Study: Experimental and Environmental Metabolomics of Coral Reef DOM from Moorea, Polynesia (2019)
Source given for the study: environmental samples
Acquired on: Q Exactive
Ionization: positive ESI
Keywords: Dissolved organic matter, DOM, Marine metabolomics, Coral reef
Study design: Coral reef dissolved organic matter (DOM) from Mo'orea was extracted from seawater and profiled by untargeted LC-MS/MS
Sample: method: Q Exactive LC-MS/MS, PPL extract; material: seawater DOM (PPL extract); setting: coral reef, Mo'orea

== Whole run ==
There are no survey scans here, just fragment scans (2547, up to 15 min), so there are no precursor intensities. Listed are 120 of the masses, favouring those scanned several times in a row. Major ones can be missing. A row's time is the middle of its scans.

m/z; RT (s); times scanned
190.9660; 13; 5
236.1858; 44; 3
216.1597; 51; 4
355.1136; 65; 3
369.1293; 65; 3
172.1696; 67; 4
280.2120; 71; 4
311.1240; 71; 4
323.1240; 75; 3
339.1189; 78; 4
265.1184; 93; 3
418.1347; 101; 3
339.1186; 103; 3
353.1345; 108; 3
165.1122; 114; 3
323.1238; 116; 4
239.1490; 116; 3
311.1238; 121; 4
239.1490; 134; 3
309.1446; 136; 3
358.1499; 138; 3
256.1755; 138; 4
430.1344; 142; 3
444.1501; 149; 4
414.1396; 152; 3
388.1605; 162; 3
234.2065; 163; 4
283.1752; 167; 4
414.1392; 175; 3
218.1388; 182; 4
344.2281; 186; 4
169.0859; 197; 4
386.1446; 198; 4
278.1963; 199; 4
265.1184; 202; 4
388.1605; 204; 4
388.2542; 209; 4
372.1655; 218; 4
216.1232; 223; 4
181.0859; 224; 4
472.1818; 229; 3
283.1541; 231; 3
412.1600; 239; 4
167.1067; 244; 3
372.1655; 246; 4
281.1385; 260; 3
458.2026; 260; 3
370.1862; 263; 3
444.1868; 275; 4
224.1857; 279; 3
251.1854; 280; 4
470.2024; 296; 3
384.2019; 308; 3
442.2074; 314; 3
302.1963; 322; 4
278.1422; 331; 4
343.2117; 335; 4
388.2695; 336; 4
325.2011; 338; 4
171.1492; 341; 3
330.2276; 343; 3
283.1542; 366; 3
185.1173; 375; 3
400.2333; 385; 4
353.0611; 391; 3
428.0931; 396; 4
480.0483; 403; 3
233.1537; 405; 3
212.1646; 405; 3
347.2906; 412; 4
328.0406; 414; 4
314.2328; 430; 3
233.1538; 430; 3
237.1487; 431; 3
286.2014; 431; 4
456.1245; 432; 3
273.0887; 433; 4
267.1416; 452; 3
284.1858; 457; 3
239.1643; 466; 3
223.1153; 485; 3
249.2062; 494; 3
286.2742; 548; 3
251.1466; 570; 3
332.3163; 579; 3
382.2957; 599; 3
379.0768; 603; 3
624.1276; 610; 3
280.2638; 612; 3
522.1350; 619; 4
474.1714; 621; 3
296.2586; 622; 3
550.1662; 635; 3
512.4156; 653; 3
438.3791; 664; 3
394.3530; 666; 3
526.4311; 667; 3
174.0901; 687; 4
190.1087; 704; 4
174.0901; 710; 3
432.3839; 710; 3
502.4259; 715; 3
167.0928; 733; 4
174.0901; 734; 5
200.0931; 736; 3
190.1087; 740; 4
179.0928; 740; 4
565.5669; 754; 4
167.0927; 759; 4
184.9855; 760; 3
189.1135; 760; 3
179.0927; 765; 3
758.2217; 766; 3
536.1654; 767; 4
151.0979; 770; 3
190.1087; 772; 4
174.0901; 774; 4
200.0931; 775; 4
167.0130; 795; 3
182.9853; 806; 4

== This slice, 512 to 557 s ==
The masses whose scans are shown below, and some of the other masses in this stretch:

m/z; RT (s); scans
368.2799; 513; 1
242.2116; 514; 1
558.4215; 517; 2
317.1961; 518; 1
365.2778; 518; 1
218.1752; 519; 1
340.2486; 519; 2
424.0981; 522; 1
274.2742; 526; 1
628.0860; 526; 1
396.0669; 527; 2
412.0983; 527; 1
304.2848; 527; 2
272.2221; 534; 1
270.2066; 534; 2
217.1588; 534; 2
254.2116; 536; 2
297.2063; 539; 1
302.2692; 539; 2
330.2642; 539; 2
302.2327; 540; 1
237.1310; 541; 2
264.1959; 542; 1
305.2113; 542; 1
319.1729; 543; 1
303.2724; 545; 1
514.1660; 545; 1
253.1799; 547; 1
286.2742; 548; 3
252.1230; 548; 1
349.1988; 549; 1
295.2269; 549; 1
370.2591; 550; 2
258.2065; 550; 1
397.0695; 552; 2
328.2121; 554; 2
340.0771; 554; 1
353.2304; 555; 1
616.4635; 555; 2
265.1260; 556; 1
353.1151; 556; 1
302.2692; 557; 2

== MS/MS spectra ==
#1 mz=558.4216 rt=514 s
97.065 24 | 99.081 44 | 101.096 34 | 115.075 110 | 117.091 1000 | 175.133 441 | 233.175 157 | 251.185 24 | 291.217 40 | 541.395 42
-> [M+NH4]+ of C27H56O10; best candidate, uncertain: PPG (9), CC(O)COC(C)COC(C)COC(C)COC(C)COC(C)COC(C)COC(C)COC(C)CO. Class: Organooxygen compounds.
Assigned peaks:
541.395: C27H57O10+
291.217: C15H31O5+
233.175: C12H25O4+
175.133: C9H19O3+
117.091: C6H13O2+
115.075: C6H11O2+
99.081: C6H11O+
Possible structures for C27H56O10 [M+NH4]+ (probability):
0.67 PPG (9), CC(O)COC(C)COC(C)COC(C)COC(C)COC(C)COC(C)COC(C)COC(C)CO
0.33 none of these

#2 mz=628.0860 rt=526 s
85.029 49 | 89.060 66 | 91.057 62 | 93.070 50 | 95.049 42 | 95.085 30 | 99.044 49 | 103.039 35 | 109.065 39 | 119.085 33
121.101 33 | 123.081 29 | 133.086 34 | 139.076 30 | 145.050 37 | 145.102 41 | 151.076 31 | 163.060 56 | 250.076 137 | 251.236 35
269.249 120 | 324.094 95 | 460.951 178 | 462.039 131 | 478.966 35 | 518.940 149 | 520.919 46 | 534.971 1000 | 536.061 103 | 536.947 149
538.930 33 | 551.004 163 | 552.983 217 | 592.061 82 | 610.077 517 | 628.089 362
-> Neutral losses: H2O to 610.077. Fragments with one fitting formula: 163.060 C6H11O5+, 93.070 C7H9+, 89.060 C4H9O2+.

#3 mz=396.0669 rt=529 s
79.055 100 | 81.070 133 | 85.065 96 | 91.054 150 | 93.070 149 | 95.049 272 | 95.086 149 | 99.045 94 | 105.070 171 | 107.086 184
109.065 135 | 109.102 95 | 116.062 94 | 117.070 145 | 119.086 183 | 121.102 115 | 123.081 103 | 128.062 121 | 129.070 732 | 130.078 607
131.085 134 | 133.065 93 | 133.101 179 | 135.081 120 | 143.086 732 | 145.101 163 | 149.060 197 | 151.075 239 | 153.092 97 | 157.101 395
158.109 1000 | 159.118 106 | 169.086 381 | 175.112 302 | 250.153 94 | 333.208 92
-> Candidate ion formulas, none certain: C11H20NNaO11P+ 0.73; C15H14N3O10+ 0.14. If right, neutral C11H20NO11P, [M+Na]+. Under C11H20NNaO11P+: peaks explained: 169.086 C9H13O3+, 153.092 C9H13O2+, 151.075 C9H11O2+, 149.060 C9H9O2+, 145.101 C11H13+, 143.086 C11H11+, 135.081 C9H11O+, 133.101 C10H13+, 133.065 C9H9O+, 131.085 C10H11+, 129.070 C10H9+, 123.081 C8H11O+, 121.102 C9H13+, 119.086 C9H11+, 117.070 C9H9+, 109.102 C8H13+, 109.065 C7H9O+, 107.086 C8H11+, 105.070 C8H9+, 99.045 C5H7O2+, 95.086 C7H11+, 95.049 C6H7O+, 93.070 C7H9+, 91.054 C7H7+, 85.065 C5H9O+, 81.070 C6H9+, 79.055 C6H7+.

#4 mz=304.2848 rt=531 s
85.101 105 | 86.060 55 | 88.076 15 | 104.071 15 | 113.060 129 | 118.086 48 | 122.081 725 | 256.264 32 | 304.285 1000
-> [M+H]+ of C17H37NO3; a weak lead is N,N-bis(2-hydroxyethyl)tridecan-1-amine oxide, CCCCCCCCCCCCC[N+]([O-])(CCO)CCO or something close to it. Class: Organonitrogen compounds.
Assigned peaks:
304.285: C17H38NO3+ precursor
256.264: C16H34NO+
122.081: C4H12NO3+
118.086: C5H12NO2+
113.060: C6H9O2+
86.060: C4H8NO+
85.101: C6H13+

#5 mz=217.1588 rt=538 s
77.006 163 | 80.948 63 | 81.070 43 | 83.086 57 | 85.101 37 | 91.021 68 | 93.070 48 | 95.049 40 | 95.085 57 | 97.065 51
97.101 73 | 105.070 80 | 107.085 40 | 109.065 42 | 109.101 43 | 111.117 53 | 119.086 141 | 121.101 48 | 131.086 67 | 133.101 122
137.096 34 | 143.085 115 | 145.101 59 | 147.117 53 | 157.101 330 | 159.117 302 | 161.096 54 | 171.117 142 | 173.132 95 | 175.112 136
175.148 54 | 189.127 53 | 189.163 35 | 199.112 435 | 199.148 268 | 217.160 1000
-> Ion formula C15H21O+; adduct and structure open.
Assigned peaks:
217.160: C15H21O+ precursor
199.148: C15H19+
189.163: C14H21+
189.127: C13H17O+
175.148: C13H19+
175.112: C12H15O+
173.132: C13H17+
171.117: C13H15+
161.096: C11H13O+
159.117: C12H15+
157.101: C12H13+
147.117: C11H15+
145.101: C11H13+
143.085: C11H11+
137.096: C9H13O+
133.101: C10H13+
131.086: C10H11+
121.101: C9H13+
119.086: C9H11+
111.117: C8H15+
109.101: C8H13+
109.065: C7H9O+
107.085: C8H11+
105.070: C8H9+
97.101: C7H13+
97.065: C6H9O+
95.085: C7H11+
95.049: C6H7O+
93.070: C7H9+
85.101: C6H13+
83.086: C6H11+
81.070: C6H9+

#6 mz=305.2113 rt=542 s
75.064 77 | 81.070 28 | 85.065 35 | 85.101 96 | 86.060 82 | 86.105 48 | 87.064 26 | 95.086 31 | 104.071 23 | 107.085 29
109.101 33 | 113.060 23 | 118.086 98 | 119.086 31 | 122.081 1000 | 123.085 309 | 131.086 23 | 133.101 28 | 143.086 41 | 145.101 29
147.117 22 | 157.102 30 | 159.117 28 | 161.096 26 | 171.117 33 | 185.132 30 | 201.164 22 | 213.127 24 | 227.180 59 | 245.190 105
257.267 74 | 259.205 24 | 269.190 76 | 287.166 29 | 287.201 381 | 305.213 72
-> C19H29O3+; most likely C19H28O3 as [M+H]+. No structure assigned.

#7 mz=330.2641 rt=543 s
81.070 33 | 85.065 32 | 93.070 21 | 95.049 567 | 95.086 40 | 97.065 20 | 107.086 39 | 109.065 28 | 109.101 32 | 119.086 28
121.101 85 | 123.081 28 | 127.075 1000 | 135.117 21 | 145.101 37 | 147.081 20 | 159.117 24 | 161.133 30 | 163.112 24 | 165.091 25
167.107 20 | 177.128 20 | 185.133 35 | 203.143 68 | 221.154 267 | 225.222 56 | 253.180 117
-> C18H36NO4+; most likely C18H32O4 as [M+NH4]+. No structure assigned.
Assigned peaks:
253.180: C15H25O3+
225.222: C15H29O+
127.075: C7H11O2+
121.101: C9H13+
95.086: C7H11+
95.049: C6H7O+

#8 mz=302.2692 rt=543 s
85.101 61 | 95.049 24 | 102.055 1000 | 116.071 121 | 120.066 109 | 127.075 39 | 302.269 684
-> [M+H]+ of C17H35NO3; a weak lead is CCCCCCCCCCCCCNC(C(=O)O)C(C)O or something close to it. Class: Carboxylic acids and derivatives.
Assigned peaks:
302.269: C17H36NO3+ precursor
120.066: C4H10NO3+
116.071: C5H10NO2+
102.055: C4H8NO2+
85.101: C6H13+

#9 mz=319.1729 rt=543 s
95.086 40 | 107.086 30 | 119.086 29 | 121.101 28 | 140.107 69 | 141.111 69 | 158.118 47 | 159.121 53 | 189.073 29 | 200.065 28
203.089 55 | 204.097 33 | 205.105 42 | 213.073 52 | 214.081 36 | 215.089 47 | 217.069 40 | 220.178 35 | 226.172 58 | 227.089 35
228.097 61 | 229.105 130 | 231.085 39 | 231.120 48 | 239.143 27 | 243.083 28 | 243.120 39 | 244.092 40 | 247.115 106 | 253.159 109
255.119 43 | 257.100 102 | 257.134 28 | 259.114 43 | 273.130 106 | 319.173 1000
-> Neutral losses: C2H6O to 273.130. Fragments with one fitting formula: 140.107 C8H14NO+, 121.101 C9H13+, 119.086 C9H11+, 107.086 C8H11+, 95.086 C7H11+.

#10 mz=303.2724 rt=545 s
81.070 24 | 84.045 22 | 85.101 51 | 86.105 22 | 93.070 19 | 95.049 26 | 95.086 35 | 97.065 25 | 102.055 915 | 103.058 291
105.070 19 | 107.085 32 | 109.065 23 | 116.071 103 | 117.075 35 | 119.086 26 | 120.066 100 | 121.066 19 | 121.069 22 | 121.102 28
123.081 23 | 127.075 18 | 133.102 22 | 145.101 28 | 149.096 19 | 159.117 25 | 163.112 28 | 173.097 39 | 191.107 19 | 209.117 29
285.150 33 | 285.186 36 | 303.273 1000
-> [M+H]+ of C17H35NO3; a weak lead is CCCCCCCCCCCCCNC(C(=O)O)C(C)O or something close to it. What was isolated is the M+1 isotope of that ion.

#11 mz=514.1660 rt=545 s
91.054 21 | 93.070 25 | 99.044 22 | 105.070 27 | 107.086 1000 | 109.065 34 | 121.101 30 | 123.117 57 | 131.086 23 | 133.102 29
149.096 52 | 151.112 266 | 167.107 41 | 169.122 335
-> Fragments with one fitting formula: 169.122 C10H17O2+, 151.112 C10H15O+, 149.096 C10H13O+, 123.117 C9H15+, 107.086 C8H11+. Candidate ion formulas, none certain: C17H34NNaO13P+ 0.16.

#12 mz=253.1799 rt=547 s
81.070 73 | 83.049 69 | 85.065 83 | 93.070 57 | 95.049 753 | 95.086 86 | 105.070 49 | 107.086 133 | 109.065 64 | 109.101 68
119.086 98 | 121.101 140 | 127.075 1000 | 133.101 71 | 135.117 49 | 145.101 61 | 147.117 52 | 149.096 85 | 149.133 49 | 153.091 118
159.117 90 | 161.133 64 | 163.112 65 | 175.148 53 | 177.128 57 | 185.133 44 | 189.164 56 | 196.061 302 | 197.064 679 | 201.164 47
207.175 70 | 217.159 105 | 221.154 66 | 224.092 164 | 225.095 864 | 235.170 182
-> C15H25O3+; most likely C15H24O3 as [M+H]+. No structure assigned.
Assigned peaks:
235.170: C15H23O2+
221.154: C14H21O2+
217.159: C15H21O+
207.175: C14H23O+
189.164: C14H21+
185.133: C14H17+
177.128: C12H17O+
175.148: C13H19+
163.112: C11H15O+
161.133: C12H17+
159.117: C12H15+
153.091: C9H13O2+
149.133: C11H17+
149.096: C10H13O+
147.117: C11H15+
135.117: C10H15+
133.101: C10H13+
127.075: C7H11O2+
121.101: C9H13+
119.086: C9H11+
109.101: C8H13+
109.065: C7H9O+
107.086: C8H11+
105.070: C8H9+
95.086: C7H11+
95.049: C6H7O+
93.070: C7H9+
85.065: C5H9O+
83.049: C5H7O+
81.070: C6H9+

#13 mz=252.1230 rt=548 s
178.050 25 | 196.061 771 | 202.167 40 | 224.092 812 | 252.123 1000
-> [M+H]+ of C13H17NO4, probably CCOC(=O)c1cc(C(=O)OCC)c(C)nc1C. Class: Pyridines and derivatives.
Assigned peaks:
252.123: C13H18NO4+ precursor
224.092: C11H14NO4+
196.061: C9H10NO4+
Possible structures for C13H17NO4 [M+H]+ (probability):
0.73 CCOC(=O)c1cc(C(=O)OCC)c(C)nc1C
0.08 diethyl 2-ethylpyridine-3,5-dicarboxylate, CCOC(=O)c1cnc(CC)c(C(=O)OCC)c1
0.19 none of these

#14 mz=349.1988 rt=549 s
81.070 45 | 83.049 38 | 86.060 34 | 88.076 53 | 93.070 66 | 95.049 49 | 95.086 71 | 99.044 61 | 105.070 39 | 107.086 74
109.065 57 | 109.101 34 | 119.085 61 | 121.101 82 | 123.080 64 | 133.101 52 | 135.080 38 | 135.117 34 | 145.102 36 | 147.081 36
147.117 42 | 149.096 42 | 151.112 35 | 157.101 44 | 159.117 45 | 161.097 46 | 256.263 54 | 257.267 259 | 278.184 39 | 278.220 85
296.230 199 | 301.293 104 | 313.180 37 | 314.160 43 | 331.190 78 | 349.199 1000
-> C18H30NaO5+; most likely C18H30O5 as [M+Na]+. No structure assigned. This ion alone may not settle the call.
Assigned peaks:
349.199: C18H30NaO5+ precursor
161.097: C11H13O+
159.117: C12H15+
157.101: C12H13+
151.112: C10H15O+
149.096: C10H13O+
147.117: C11H15+
147.081: C10H11O+
145.102: C11H13+
135.117: C10H15+
135.080: C9H11O+
133.101: C10H13+
123.080: C8H11O+
121.101: C9H13+
119.085: C9H11+
109.101: C8H13+
109.065: C7H9O+
107.086: C8H11+
105.070: C8H9+
99.044: C5H7O2+
95.086: C7H11+
95.049: C6H7O+
93.070: C7H9+
83.049: C5H7O+
81.070: C6H9+

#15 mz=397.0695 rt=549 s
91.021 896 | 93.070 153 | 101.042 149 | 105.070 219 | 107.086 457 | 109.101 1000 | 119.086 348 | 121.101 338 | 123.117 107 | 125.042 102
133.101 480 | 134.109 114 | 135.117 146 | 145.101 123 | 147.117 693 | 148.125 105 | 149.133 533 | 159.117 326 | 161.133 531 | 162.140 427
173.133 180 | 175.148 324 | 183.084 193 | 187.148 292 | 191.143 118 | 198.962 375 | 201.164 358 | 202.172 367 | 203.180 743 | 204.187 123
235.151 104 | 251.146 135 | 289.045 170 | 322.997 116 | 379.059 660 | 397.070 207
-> Neutral losses: H2O to 379.059. Fragments with one fitting formula: 173.133 C13H17+, 161.133 C12H17+, 159.117 C12H15+, 149.133 C11H17+, 147.117 C11H15+, 145.101 C11H13+, 135.117 C10H15+, 133.101 C10H13+, 123.117 C9H15+, 121.101 C9H13+, 119.086 C9H11+, 109.101 C8H13+, 107.086 C8H11+, 105.070 C8H9+, 93.070 C7H9+.

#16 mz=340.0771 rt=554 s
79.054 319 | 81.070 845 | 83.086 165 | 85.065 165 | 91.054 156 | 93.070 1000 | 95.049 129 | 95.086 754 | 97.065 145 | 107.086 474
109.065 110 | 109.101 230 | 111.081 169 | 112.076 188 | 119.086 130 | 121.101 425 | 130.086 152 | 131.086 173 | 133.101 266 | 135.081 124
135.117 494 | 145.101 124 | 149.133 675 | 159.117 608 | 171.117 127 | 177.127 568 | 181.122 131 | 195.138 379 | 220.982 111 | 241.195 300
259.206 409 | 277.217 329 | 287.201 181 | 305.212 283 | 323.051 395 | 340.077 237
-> Neutral losses: NH3 to 323.051. Fragments with one fitting formula: 135.117 C10H15+, 135.081 C9H11O+, 133.101 C10H13+, 131.086 C10H11+, 130.086 C6H12NO2+, 121.101 C9H13+, 119.086 C9H11+, 112.076 C6H10NO+, 111.081 C7H11O+, 109.101 C8H13+, 109.065 C7H9O+, 107.086 C8H11+, 97.065 C6H9O+, 95.086 C7H11+, 95.049 C6H7O+, 93.070 C7H9+, 91.054 C7H7+, 85.065 C5H9O+, 83.086 C6H11+, 81.070 C6H9+, 79.054 C6H7+. Often a marker: 91.054 (benzyl or tropylium); isomers are possible. Candidate ion formulas, none certain: C16H19ClNO3S+ 0.36.

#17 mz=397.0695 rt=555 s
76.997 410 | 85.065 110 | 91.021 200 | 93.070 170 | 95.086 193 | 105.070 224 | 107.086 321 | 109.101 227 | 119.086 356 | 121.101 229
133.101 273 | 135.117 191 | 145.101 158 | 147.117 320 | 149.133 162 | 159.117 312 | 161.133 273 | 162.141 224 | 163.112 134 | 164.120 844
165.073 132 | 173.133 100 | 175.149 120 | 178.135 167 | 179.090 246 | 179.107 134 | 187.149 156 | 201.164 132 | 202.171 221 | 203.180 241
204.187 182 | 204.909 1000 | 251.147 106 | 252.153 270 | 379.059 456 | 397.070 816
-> Neutral losses: H2O to 379.059. Fragments with one fitting formula: 163.112 C11H15O+, 161.133 C12H17+, 159.117 C12H15+, 149.133 C11H17+, 147.117 C11H15+, 145.101 C11H13+, 135.117 C10H15+, 133.101 C10H13+, 121.101 C9H13+, 119.086 C9H11+, 109.101 C8H13+, 107.086 C8H11+, 105.070 C8H9+, 95.086 C7H11+, 93.070 C7H9+, 85.065 C5H9O+.

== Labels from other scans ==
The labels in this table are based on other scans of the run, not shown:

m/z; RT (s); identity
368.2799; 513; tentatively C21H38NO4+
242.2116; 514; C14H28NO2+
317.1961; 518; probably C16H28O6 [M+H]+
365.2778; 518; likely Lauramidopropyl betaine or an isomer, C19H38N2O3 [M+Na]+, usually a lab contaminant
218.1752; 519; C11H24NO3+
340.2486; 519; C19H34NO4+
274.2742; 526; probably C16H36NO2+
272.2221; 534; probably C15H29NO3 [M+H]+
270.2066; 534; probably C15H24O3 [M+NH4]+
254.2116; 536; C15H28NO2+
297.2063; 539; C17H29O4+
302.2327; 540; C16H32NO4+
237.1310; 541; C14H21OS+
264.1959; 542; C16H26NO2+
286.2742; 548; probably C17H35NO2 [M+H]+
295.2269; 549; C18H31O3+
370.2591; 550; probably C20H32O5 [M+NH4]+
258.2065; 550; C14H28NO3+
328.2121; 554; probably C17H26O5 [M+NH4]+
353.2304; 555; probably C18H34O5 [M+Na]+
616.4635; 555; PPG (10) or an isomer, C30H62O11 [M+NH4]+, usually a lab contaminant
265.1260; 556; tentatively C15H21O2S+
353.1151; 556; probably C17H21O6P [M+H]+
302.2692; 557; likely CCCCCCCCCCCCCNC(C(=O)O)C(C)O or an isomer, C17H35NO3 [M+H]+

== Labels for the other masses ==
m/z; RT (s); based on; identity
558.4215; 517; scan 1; tentatively PPG (9), C27H56O10 [M+NH4]+, usually a lab contaminant
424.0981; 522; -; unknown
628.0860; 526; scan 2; unknown
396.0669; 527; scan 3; unknown
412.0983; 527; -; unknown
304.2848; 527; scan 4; tentatively N,N-bis(2-hydroxyethyl)tridecan-1-amine oxide or an isomer, C17H37NO3 [M+H]+, usually a lab contaminant
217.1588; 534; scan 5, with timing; probably [M+H-2H2O]+ of the molecule that gives 270.2066 (C15H24O3)
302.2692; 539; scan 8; tentatively CCCCCCCCCCCCCNC(C(=O)O)C(C)O or an isomer, C17H35NO3 [M+H]+
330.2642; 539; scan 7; probably C18H32O4 [M+NH4]+
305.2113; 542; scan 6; probably C19H28O3 [M+H]+
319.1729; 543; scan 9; unknown
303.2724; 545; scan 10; perhaps an isotope peak of C17H36NO3+
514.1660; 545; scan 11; unknown
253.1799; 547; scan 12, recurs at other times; probably C15H24O3 [M+H]+ (perhaps background, or a peak's tail)
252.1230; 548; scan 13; likely CCOC(=O)c1cc(C(=O)OCC)c(C)nc1C, C13H17NO4 [M+H]+
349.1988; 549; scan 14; probably C18H30O5 [M+Na]+
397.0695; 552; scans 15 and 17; unknown
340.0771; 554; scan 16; unknown

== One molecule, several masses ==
- At 534 s, 2 masses probably come from one molecule, C15H24O3: 270.2066 [M+NH4]+ and 217.1588 [M+H-2H2O]+.